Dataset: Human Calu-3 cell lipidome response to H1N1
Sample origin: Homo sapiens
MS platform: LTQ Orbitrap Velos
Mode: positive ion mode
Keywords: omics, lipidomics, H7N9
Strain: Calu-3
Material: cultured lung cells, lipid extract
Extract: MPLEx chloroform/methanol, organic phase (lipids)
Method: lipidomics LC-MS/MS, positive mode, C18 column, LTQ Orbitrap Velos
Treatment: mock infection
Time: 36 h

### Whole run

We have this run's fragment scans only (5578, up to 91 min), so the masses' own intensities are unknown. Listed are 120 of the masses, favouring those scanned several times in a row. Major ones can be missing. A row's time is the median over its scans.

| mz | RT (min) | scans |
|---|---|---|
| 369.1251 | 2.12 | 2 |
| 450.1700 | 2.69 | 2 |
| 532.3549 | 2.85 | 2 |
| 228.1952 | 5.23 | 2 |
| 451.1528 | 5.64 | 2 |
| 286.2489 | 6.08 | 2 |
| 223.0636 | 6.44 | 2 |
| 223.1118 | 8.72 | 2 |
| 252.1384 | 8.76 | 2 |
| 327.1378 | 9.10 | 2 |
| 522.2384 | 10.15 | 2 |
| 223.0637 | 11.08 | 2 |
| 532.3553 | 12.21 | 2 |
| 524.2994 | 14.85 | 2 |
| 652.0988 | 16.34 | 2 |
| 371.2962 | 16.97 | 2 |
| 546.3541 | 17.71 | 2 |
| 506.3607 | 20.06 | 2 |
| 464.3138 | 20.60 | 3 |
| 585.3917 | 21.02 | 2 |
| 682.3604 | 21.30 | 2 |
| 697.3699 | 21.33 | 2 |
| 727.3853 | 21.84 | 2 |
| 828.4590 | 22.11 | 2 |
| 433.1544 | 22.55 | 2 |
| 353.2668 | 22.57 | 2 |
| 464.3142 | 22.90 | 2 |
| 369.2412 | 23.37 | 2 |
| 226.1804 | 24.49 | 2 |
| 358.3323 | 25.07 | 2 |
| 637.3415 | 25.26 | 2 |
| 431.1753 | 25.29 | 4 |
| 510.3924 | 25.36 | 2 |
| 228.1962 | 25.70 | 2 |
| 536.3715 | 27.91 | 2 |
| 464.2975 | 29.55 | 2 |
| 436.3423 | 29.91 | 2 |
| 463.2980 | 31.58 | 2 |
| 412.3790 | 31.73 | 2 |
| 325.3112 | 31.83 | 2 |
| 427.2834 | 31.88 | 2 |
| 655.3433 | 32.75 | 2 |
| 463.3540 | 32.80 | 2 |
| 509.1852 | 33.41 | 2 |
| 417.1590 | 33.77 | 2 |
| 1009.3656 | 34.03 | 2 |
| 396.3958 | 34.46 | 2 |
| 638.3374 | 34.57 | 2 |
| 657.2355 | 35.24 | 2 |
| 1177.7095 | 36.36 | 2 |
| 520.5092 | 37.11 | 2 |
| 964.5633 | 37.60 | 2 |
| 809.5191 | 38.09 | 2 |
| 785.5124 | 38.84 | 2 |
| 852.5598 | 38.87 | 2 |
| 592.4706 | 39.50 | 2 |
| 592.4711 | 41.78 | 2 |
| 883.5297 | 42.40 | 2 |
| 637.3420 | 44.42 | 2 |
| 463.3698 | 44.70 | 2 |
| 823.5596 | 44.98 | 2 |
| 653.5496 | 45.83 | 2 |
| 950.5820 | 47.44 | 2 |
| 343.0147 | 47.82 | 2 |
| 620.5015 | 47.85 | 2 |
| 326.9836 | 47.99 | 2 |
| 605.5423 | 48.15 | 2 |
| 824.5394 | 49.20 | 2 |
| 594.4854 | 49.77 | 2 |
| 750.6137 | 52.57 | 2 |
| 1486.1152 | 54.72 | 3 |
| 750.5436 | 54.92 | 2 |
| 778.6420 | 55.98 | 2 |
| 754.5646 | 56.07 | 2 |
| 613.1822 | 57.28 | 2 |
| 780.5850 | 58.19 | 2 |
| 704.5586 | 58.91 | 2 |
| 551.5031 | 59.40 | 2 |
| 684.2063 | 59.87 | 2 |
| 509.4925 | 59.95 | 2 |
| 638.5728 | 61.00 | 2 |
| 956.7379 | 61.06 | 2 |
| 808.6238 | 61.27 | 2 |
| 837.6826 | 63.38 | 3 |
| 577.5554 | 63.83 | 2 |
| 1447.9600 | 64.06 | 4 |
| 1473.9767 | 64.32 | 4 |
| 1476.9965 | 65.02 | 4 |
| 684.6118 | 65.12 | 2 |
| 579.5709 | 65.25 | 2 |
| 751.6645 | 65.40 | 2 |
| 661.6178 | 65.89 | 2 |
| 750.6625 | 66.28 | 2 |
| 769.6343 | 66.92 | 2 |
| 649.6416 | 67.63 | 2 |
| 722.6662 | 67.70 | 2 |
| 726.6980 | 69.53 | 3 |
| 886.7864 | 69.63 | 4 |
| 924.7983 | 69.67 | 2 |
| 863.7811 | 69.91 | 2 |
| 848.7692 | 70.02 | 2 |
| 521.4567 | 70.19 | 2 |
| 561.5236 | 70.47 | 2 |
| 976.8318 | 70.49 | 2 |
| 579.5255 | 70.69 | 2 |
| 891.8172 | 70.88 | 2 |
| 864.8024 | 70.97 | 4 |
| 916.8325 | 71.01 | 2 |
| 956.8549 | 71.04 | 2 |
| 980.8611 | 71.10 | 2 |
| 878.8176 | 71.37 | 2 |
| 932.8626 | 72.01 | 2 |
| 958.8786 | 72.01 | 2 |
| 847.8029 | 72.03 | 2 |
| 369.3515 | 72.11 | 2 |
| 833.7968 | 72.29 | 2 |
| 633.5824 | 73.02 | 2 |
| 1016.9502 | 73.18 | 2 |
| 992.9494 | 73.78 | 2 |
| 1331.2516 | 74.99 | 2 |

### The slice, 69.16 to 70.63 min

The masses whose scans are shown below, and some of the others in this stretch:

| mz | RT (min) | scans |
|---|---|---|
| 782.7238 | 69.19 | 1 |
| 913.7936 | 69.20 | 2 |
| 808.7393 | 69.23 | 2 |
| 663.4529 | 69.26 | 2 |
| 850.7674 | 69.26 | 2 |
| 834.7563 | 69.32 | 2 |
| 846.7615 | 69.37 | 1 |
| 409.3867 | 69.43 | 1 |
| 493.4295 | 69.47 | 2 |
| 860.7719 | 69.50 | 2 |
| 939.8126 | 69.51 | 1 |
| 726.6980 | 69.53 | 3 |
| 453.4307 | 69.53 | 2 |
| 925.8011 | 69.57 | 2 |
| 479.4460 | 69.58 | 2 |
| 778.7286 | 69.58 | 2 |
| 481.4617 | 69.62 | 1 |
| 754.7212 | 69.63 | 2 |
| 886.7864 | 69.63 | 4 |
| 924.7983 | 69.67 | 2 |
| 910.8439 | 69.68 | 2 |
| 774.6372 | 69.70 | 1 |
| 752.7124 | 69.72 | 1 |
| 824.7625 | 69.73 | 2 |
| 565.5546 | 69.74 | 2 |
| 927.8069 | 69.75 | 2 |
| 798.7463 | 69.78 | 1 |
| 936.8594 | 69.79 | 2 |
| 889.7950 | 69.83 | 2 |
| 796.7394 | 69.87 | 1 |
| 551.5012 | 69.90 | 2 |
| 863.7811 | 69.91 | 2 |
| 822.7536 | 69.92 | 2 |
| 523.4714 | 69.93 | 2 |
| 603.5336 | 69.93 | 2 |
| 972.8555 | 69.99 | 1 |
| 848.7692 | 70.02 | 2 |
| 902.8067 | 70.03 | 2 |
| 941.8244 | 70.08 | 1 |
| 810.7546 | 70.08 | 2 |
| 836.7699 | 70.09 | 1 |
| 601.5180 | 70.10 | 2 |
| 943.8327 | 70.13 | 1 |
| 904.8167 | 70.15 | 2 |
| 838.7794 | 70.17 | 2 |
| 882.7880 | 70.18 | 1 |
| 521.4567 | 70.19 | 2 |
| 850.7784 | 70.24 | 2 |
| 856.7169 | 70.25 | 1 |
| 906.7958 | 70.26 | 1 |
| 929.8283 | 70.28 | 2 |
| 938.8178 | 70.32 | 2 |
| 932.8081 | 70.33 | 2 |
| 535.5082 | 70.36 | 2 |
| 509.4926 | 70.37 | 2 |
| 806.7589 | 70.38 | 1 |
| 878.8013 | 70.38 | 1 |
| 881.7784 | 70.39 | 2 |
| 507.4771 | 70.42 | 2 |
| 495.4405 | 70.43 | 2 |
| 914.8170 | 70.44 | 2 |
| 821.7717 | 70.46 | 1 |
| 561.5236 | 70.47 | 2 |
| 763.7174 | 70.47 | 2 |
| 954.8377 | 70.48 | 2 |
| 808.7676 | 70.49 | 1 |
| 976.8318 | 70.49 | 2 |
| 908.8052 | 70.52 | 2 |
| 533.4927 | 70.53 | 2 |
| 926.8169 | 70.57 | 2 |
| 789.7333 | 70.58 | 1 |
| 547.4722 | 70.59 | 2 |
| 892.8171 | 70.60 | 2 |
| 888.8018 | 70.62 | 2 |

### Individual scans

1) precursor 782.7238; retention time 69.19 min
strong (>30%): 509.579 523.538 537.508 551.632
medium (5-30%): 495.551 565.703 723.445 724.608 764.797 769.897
Tentative composition C48H96NO6+. Some main peaks are unassigned, so the spectrum may be mixed.

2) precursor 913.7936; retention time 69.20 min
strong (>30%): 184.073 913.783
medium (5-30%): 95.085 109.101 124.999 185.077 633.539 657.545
By mass alone: 109.101 C8H13+, 95.085 C7H11+.

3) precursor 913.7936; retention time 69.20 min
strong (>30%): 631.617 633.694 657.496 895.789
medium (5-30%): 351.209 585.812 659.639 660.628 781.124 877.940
Tentative composition C57H105N2O6+. Another ion of the same compound would help confirm this.
Peak assignments: 351.209 = C27H27+; 633.694 = C44H89O+; 657.496 = C40H67NO6+•; 659.639 = C47H81N+•; 660.628 = C43H82NO3+; 895.789 = C57H103N2O5+ loss of H2O

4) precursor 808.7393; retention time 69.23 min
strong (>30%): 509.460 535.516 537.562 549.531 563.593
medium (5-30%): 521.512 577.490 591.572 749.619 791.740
Tentative composition C50H98NO6+.

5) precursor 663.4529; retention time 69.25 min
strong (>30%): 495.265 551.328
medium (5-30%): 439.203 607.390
[M+H]+ of C42H63O4P, probably Tris(2,4-di-tert-butylphenyl)phosphate, CC(C)(C)c1ccc(OP(=O)(Oc2ccc(C(C)(C)C)cc2C(C)(C)C)Oc2ccc(C(C)(C)C)cc2C(C)(C)C)c(C(C)(C)C)c1. Class: Organic phosphoric acids and derivatives.
Peak assignments: 439.203 = C26H32O4P+; 495.265 = C30H40O4P+; 551.328 = C34H48O4P+; 607.390 = C38H56O4P+ loss of C4H8
Candidates for C42H63O4P [M+H]+, with the chance of each: Tris(2,4-di-tert-butylphenyl)phosphate, CC(C)(C)c1ccc(OP(=O)(Oc2ccc(C(C)(C)C)cc2C(C)(C)C)Oc2ccc(C(C)(C)C)cc2C(C)(C)C)c(C(C)(C)C)c1: 0.80; tris(3,5-ditert-butylphenyl) phosphate, CC(C)(C)c1cc(OP(=O)(Oc2cc(C(C)(C)C)cc(C(C)(C)C)c2)Oc2cc(C(C)(C)C)cc(C(C)(C)C)c2)cc(C(C)(C)C)c1: 0.04; not listed: 0.16

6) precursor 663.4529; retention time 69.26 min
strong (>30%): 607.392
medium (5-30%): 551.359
Tentative composition C37H59N8OS+. A better scan would help confirm this.
Peak assignments: 607.392 = C33H51N8OS+ loss of C4H8

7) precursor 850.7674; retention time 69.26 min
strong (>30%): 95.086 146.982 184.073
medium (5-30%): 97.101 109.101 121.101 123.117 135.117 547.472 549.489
By mass alone: 135.117 C10H15+, 123.117 C9H15+, 121.101 C9H13+, 109.101 C8H13+, 97.101 C7H13+, 95.086 C7H11+.

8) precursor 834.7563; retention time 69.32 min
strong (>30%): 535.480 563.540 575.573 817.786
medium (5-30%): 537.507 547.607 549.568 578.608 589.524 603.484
The ion is C52H100NO6+.

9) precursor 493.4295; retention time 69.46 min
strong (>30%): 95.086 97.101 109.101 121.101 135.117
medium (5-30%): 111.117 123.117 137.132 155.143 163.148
By mass alone: 163.148 C12H19+, 137.132 C10H17+, 135.117 C10H15+, 123.117 C9H15+, 121.101 C9H13+, 111.117 C8H15+, 109.101 C8H13+, 97.101 C7H13+, 95.086 C7H11+.

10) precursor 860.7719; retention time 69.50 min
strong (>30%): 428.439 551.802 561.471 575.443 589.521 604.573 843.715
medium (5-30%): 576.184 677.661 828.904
Tentative composition C54H102NO6+.

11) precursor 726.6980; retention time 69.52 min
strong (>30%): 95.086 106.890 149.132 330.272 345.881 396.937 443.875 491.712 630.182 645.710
Tentative composition C45H92NO5+. Some main peaks are unassigned, so the spectrum may be mixed.

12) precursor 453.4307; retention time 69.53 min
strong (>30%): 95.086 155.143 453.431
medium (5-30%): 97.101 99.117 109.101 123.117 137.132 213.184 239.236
Tentative composition C29H57O3+.
Peak assignments: 95.086 = C7H11+; 97.101 = C7H13+; 99.117 = C7H15+; 109.101 = C8H13+; 123.117 = C9H15+; 137.132 = C10H17+; 155.143 = C10H19O+; 213.184 = C13H25O2+; 239.236 = C16H31O+; 453.431 = precursor

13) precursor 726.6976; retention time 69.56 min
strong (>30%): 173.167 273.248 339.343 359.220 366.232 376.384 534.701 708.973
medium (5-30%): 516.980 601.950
Tentative composition C45H92NO5+.

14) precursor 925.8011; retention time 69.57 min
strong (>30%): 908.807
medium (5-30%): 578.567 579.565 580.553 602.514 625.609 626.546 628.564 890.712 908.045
Tentative composition C59H106NO6+. What was isolated is the M+1 isotope of that ion.

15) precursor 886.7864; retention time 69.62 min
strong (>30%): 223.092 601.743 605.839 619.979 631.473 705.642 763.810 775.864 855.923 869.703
Tentative composition C56H104NO6+.

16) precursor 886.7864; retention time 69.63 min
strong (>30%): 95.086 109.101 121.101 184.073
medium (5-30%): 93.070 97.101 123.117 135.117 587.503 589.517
By mass alone: 135.117 C10H15+, 123.117 C9H15+, 121.101 C9H13+, 109.101 C8H13+, 97.101 C7H13+, 95.086 C7H11+, 93.070 C7H9+.

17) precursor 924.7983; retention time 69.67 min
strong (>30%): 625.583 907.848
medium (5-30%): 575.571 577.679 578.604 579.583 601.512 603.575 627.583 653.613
Tentative composition C59H106NO6+. A better scan would help confirm this.

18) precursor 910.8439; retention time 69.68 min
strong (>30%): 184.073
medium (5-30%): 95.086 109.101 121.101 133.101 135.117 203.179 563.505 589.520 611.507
By mass alone: 135.117 C10H15+, 133.101 C10H13+, 121.101 C9H13+, 109.101 C8H13+, 95.086 C7H11+.

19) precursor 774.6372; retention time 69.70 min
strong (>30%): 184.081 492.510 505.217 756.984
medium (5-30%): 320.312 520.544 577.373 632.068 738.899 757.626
Tentative composition C44H89NO7P+. A better scan would help confirm this.

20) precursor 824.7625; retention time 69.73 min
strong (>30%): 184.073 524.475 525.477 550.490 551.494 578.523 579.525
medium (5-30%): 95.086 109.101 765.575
By mass alone: 109.101 C8H13+, 95.086 C7H11+.

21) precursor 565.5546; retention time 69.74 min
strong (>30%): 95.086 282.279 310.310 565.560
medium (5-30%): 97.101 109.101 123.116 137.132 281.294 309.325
By mass alone: 137.132 C10H17+, 123.116 C9H15+, 109.101 C8H13+, 97.101 C7H13+, 95.086 C7H11+.

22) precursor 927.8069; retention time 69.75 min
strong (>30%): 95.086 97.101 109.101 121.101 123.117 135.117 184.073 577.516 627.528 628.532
By mass alone: 135.117 C10H15+, 123.117 C9H15+, 121.101 C9H13+, 109.101 C8H13+, 97.101 C7H13+, 95.086 C7H11+.

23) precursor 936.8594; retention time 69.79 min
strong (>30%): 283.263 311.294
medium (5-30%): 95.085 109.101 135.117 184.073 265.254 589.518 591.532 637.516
By mass alone: 135.117 C10H15+, 109.101 C8H13+, 95.085 C7H11+.

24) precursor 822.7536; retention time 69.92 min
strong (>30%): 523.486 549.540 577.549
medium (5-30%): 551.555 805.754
Tentative composition C51H100NO6+. Some main peaks are unassigned, so the spectrum may be mixed.

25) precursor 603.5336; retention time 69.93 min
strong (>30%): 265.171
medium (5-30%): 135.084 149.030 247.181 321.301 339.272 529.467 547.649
The ion is C39H71O4+. A better scan would help confirm this.

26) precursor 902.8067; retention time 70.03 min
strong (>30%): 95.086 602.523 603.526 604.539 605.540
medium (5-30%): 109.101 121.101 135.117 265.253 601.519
By mass alone: 135.117 C10H15+, 121.101 C9H13+, 109.101 C8H13+, 95.086 C7H11+.

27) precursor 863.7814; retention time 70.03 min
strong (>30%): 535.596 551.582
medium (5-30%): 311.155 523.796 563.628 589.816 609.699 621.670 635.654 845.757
Tentative composition C53H103N2O6+. Another ion of the same compound would help confirm this.

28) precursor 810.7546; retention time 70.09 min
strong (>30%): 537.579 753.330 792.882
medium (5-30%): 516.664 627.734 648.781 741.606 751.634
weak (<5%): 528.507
Tentative composition C50H100NO6+.

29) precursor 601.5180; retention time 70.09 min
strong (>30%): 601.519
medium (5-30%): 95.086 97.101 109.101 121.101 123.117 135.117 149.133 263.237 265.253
C39H69O4+; most likely C39H70O5 as [M+H-H2O]+. No structure assigned.
Peak assignments: 95.086 = C7H11+; 97.101 = C7H13+; 109.101 = C8H13+; 121.101 = C9H13+; 123.117 = C9H15+; 135.117 = C10H15+; 149.133 = C11H17+; 263.237 = C18H31O+; 265.253 = C18H33O+; 601.519 = precursor

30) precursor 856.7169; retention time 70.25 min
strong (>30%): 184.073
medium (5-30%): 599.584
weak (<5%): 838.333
Lipid: PC O-42:2 (C50H98NO7P, [M+H]+).
Peak assignments: 184.073 = C5H15NO4P+

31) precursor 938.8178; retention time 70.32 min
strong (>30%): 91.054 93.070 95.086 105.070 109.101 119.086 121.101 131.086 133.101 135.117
Level 4: C60H104O6 | [M+NH4]+.
Peak assignments: 91.054 = C7H7+; 93.070 = C7H9+; 95.086 = C7H11+; 105.070 = C8H9+; 109.101 = C8H13+; 119.086 = C9H11+; 121.101 = C9H13+; 131.086 = C10H11+; 133.101 = C10H13+; 135.117 = C10H15+

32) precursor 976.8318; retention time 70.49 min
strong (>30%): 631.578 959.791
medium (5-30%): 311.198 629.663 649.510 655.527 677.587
The ion is C63H110NO6+. Class: Glycerolipids.
Peak assignments: 677.587 = C46H77O3+

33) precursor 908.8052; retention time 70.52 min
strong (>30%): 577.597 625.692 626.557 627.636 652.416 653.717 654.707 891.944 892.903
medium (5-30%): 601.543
Tentative composition C59H106NO5+. A better scan would help confirm this.

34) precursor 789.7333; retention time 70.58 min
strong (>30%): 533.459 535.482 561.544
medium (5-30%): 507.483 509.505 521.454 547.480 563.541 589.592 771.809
Tentative composition C51H97O5+.

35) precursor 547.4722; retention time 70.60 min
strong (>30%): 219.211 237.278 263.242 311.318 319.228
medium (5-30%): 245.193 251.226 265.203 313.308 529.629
The ion is C35H63O4+. A better scan would help confirm this.

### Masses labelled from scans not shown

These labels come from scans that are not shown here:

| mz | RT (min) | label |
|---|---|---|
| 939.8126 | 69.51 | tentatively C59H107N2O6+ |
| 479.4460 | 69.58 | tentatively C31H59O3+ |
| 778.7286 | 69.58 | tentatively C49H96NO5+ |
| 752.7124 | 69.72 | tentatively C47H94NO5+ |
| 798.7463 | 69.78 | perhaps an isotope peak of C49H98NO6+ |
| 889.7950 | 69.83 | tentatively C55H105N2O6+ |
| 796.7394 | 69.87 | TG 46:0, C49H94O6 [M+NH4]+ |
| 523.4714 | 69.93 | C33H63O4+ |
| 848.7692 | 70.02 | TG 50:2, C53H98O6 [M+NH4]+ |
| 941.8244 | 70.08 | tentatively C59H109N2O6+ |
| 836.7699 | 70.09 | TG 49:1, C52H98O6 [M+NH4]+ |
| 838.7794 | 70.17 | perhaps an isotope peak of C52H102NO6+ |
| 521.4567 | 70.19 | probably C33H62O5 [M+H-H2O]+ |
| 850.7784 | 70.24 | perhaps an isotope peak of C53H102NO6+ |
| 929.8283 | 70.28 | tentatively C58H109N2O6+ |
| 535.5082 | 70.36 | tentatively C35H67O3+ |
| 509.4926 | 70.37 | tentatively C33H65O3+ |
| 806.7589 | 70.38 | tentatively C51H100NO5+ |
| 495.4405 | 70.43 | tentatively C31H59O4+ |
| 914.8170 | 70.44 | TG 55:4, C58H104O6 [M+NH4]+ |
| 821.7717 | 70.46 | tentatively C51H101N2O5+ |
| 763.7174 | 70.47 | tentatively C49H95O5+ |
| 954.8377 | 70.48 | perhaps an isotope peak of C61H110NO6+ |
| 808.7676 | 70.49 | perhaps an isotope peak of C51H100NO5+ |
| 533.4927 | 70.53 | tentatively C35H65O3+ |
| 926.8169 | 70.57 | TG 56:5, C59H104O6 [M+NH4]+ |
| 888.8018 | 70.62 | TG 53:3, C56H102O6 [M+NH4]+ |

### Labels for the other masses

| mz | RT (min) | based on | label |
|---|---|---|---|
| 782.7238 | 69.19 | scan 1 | tentatively C48H96NO6+ (the spectrum may be mixed) |
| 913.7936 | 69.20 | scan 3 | tentatively C57H105N2O6+ |
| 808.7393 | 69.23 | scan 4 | tentatively C50H98NO6+ |
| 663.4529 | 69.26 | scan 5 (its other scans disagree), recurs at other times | likely Tris(2,4-di-tert-butylphenyl)phosphate, C42H63O4P [M+H]+, usually a lab contaminant (perhaps background, or a peak's tail) |
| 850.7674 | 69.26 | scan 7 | unlabelled |
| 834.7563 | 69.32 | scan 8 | probably C52H100NO6+ |
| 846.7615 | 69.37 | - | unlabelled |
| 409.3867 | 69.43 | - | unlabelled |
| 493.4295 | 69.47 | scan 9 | unlabelled |
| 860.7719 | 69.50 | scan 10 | tentatively C54H102NO6+ |
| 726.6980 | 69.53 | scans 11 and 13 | tentatively C45H92NO5+ (the spectrum may be mixed) |
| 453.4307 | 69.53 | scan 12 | tentatively C29H57O3+ |
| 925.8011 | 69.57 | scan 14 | perhaps an isotope peak of C59H106NO6+ |
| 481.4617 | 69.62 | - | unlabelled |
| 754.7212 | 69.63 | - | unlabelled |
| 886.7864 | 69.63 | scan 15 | tentatively C56H104NO6+ |
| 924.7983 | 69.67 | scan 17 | tentatively C59H106NO6+ |
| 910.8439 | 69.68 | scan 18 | unlabelled |
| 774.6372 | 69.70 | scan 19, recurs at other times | tentatively C44H89NO7P+ (perhaps background, or a peak's tail) |
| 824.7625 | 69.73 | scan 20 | unlabelled |
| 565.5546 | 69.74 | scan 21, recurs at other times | unlabelled (perhaps background, or a peak's tail) |
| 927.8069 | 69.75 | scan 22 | unlabelled |
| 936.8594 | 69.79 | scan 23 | unlabelled |
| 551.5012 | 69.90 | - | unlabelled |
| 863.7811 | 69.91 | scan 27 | tentatively C53H103N2O6+ |
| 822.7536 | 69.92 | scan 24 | tentatively C51H100NO6+ (the spectrum may be mixed) |
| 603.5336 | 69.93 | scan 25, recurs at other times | probably C39H71O4+ (perhaps background, or a peak's tail) |
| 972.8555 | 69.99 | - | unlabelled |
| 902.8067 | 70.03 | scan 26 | unlabelled |
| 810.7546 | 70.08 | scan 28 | tentatively C50H100NO6+ |
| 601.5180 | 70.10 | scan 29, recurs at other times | probably C39H70O5 [M+H-H2O]+ (perhaps background, or a peak's tail) |
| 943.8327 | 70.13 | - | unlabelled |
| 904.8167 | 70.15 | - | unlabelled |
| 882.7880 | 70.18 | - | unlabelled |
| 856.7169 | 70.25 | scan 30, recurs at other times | PC O-42:2, C50H98NO7P [M+H]+ (perhaps background, or a peak's tail) |
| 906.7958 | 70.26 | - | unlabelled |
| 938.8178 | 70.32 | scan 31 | probably C60H104O6 [M+NH4]+ |
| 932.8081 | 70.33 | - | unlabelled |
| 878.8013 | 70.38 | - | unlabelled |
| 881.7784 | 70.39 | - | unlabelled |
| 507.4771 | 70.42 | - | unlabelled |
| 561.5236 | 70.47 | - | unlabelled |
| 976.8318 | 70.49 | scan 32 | C63H110NO6+ |
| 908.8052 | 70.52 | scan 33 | tentatively C59H106NO5+ |
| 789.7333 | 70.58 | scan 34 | tentatively C51H97O5+ |
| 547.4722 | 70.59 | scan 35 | probably C35H63O4+ |
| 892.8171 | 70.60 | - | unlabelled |